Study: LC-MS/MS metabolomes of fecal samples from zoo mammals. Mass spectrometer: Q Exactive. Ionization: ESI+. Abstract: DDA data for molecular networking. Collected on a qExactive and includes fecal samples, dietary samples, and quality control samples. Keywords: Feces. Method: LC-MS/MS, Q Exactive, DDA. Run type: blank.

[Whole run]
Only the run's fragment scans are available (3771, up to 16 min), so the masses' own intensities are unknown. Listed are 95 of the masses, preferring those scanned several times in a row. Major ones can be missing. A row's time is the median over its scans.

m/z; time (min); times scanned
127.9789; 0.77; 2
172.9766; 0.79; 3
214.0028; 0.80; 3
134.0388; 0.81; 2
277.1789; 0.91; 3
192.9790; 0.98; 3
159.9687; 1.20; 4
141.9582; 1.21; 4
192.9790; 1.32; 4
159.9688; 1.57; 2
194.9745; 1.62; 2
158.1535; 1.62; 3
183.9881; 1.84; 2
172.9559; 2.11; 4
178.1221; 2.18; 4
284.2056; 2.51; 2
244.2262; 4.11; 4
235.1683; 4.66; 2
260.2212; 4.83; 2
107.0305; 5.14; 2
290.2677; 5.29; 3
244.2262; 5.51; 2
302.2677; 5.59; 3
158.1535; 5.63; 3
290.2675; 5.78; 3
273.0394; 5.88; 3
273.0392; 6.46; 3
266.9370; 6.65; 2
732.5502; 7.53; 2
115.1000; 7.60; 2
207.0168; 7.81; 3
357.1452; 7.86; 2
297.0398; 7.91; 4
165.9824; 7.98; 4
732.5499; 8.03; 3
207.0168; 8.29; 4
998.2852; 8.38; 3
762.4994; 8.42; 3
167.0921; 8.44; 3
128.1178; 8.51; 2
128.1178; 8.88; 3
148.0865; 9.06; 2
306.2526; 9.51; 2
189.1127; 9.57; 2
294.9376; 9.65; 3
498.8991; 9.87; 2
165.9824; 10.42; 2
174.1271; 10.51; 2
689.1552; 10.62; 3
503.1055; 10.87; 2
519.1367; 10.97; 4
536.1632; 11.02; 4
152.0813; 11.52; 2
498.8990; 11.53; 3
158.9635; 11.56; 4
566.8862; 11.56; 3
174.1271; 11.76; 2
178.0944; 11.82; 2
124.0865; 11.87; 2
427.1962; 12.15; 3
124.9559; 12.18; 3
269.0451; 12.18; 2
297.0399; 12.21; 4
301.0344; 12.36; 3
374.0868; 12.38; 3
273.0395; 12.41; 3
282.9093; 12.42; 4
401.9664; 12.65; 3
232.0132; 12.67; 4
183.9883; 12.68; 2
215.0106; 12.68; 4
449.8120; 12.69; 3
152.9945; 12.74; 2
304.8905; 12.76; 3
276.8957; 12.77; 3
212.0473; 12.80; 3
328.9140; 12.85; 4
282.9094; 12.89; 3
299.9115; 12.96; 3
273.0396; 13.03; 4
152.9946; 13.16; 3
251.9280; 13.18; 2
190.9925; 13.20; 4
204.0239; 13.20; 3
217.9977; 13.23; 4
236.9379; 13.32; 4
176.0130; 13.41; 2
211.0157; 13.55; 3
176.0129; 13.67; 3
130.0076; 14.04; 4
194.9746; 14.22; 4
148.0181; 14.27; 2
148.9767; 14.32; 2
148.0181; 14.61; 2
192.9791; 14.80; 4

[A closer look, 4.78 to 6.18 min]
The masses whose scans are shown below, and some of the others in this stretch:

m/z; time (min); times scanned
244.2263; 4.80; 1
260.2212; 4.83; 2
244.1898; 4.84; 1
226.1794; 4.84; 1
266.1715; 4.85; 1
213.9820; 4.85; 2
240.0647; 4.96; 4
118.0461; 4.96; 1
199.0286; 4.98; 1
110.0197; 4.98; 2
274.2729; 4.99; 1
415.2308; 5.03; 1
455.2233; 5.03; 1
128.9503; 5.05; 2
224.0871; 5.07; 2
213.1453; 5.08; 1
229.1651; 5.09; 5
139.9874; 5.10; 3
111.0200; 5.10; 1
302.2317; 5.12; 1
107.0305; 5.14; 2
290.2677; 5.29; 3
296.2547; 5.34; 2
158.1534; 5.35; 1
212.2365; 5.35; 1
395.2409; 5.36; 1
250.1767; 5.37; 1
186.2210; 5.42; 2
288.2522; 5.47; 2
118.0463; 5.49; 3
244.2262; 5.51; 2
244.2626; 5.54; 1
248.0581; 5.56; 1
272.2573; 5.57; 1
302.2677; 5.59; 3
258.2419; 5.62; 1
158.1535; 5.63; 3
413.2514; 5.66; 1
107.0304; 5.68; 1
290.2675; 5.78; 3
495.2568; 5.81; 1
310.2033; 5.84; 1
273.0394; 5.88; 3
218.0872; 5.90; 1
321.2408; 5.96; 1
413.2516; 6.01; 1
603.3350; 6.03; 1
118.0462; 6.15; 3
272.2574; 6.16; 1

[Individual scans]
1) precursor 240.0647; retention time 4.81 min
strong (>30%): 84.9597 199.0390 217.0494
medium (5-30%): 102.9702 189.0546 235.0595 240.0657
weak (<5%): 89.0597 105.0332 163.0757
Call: Probably not a sample metabolite as such: calcium adduct ion, CaC8H14N3O3+.

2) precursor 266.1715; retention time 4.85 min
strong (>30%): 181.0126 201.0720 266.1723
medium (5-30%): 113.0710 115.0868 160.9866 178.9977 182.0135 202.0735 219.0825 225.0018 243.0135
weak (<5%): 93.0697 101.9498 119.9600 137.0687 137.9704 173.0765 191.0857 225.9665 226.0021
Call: Composition C13H25NNaO3+; not identified further. This ion alone may not settle the call. Some main peaks are unassigned, so the spectrum may be mixed.

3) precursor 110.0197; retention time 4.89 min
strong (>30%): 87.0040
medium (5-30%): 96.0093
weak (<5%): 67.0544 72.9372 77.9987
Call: Reads as inorganic or metal-containing ion. This scan alone may not settle the call.

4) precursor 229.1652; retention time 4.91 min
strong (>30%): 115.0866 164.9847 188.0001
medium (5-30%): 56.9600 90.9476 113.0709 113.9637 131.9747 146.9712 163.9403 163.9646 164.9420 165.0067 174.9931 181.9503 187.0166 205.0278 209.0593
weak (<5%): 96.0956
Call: Composition C10H21N4O2+; not identified further.

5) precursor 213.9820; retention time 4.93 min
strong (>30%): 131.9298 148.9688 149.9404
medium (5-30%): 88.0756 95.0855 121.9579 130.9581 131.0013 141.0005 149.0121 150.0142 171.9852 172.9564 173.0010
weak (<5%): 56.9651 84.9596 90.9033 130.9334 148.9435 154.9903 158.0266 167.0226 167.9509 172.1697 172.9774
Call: Reads as inorganic or metal-containing ion.

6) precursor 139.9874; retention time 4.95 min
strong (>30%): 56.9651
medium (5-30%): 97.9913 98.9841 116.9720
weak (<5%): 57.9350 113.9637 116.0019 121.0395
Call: Reads as inorganic or metal-containing ion.

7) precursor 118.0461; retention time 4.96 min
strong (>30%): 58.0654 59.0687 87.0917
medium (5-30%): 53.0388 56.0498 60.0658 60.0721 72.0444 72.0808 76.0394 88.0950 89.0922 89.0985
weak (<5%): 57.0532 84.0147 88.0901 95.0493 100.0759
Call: Not annotated.

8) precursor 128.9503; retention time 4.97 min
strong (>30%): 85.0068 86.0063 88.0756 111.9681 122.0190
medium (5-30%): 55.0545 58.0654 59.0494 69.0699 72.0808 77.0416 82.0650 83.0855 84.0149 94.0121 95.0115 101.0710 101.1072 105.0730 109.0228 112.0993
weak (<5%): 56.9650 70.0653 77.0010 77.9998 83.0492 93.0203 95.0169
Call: No annotation.

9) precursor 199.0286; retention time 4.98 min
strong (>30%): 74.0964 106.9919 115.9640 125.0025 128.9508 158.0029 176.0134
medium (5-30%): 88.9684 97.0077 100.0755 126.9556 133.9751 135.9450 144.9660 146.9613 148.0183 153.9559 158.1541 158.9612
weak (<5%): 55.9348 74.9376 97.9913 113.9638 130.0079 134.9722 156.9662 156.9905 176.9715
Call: Reads as inorganic or metal-containing ion. This scan alone may not settle the call.

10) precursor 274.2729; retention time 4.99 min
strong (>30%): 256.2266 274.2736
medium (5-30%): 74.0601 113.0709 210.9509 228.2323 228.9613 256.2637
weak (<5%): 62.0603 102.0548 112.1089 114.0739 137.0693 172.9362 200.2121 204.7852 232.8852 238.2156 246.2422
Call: Composition C16H36NO2+; not identified further. This scan alone may not settle the call.

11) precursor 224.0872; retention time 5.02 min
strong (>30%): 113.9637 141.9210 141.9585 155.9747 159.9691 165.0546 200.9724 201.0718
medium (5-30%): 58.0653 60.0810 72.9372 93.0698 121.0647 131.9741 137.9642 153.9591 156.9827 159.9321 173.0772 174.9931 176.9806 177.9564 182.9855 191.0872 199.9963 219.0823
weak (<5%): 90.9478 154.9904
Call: Low-mass fragments fit 58.0653 C3H8N+.

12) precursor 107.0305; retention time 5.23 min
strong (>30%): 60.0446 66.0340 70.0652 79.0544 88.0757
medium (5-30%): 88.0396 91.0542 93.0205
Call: Unknown.

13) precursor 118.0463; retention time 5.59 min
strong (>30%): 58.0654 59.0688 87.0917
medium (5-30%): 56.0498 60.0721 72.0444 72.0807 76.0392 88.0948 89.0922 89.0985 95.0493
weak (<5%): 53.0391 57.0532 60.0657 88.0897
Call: No annotation.

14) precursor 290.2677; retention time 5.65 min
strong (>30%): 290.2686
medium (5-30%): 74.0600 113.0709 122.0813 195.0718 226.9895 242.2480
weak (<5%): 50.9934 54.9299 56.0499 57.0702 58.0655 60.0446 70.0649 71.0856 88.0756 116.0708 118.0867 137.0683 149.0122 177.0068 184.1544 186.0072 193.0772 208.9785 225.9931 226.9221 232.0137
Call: Composition C16H36NO3+; not identified further.
Peak assignments:
  m/z 56.0499 C3H6N+
  m/z 57.0702 C4H9+
  m/z 58.0655 C3H8N+
  m/z 60.0446 C2H6NO+
  m/z 70.0649 C4H8N+
  m/z 71.0856 C5H11+
  m/z 74.0600 C3H8NO+
  m/z 88.0756 C4H10NO+
  m/z 116.0708 C5H10NO2+
  m/z 118.0867 C5H12NO2+
  m/z 122.0813 C4H12NO3+
  m/z 242.2480 C15H32NO+
  m/z 290.2686 precursor

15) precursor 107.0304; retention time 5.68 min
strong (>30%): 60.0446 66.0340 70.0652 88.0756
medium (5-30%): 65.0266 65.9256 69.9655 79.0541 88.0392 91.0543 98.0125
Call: No annotation.

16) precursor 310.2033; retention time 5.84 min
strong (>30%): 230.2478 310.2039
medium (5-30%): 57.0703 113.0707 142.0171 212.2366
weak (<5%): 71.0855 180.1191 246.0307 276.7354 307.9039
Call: C14H32NO4S+; most likely C14H31NO4S as [M+H]+. No structure assigned. Class: Organic sulfuric acids and derivatives.
Peak assignments:
  m/z 57.0703 C4H9+
  m/z 142.0171 C2H8NO4S+
  m/z 212.2366 C14H30N+
  m/z 230.2478 C14H32NO+
  m/z 310.2039 precursor

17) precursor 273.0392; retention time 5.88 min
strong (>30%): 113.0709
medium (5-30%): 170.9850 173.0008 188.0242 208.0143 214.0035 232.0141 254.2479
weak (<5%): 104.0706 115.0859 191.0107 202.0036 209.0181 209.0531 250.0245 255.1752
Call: Probably not a sample metabolite as such: iron adduct ion, FeC8H15N3O4+.

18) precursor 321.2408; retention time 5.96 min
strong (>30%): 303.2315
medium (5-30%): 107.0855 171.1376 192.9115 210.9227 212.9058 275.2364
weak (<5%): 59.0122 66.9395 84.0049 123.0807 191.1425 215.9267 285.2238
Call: C20H33O3+; most likely C20H32O3 as [M+H]+. No structure assigned.
Candidates for C20H32O3 [M+H]+, with the chance of each:
  6-Oxocativic acid, CC1=CC(=O)C2C(C)(C)CCCC2(C)C1CCC(C)CC(=O)O: 16%
  12,15-Epoxy-13,14-dimethyloctadeca-12,14,16-trienoic acid, CC=Cc1oc(CCCCCCCCCCC(=O)O)c(C)c1C: 8%
  something else: 76%
Peak assignments:
  m/z 107.0855 C8H11+
  m/z 123.0807 C8H11O+
  m/z 171.1376 C10H19O2+
  m/z 191.1425 C13H19O+
  m/z 275.2364 C19H31O+
  m/z 303.2315 C20H31O2+

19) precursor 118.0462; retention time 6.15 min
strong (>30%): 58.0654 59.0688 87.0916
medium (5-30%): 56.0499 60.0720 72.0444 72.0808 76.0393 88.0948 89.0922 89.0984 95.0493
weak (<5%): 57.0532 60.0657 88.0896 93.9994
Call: Unknown.

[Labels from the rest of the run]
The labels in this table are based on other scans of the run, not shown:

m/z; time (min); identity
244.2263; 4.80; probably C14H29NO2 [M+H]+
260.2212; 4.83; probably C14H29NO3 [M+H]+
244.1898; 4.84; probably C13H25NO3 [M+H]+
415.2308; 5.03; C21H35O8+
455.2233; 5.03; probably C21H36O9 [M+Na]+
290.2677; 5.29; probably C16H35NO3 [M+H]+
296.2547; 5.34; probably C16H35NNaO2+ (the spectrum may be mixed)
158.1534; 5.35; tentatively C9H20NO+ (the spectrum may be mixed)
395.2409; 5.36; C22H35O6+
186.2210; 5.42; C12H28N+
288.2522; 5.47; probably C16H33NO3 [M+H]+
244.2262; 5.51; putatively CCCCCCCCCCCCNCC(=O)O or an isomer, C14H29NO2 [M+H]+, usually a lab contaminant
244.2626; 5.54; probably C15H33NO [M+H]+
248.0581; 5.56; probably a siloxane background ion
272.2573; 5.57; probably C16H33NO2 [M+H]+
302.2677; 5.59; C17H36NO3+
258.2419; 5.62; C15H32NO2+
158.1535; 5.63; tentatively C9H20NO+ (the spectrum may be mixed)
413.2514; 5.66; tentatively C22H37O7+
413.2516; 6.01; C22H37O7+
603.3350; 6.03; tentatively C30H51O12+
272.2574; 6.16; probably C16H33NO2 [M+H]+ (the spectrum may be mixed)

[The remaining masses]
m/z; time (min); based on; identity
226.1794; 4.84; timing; probably [M+H-H2O]+ of the molecule that gives 244.1898 (C13H25NO3)
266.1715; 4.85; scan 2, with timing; probably [M+Na]+ of the molecule that gives 244.1898 (C13H25NO3)
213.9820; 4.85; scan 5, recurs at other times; probably an inorganic or metal-containing ion (perhaps background, or a peak's tail)
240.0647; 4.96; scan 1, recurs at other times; probably a calcium adduct ion (perhaps background, or a peak's tail)
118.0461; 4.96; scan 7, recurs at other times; unknown (perhaps background, or a peak's tail)
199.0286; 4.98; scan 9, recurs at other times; probably an inorganic or metal-containing ion (perhaps background, or a peak's tail)
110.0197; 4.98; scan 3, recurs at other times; probably an inorganic or metal-containing ion (perhaps background, or a peak's tail)
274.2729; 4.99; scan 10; probably C16H36NO2+
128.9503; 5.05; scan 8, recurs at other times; unknown (perhaps background, or a peak's tail)
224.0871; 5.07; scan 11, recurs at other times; unknown (perhaps background, or a peak's tail)
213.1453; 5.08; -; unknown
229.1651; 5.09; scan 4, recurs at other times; probably C10H21N4O2+ (perhaps background, or a peak's tail)
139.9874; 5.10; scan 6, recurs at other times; probably an inorganic or metal-containing ion (perhaps background, or a peak's tail)
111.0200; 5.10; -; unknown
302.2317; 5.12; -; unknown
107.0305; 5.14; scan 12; unknown
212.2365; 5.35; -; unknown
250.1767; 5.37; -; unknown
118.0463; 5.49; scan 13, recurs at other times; unknown (perhaps background, or a peak's tail)
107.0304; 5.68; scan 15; unknown
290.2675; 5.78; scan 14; C16H36NO3+
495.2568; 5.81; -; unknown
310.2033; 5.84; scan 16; probably C14H31NO4S [M+H]+
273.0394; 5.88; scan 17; probably an iron adduct ion
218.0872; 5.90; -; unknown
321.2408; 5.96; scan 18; probably C20H32O3 [M+H]+
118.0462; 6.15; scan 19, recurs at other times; unknown (perhaps background, or a peak's tail)

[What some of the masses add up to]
- At 4.84 min, 3 masses probably come from one molecule, C13H25NO3: 244.1898 [M+H]+, 266.1715 [M+Na]+ and 226.1794 [M+H-H2O]+.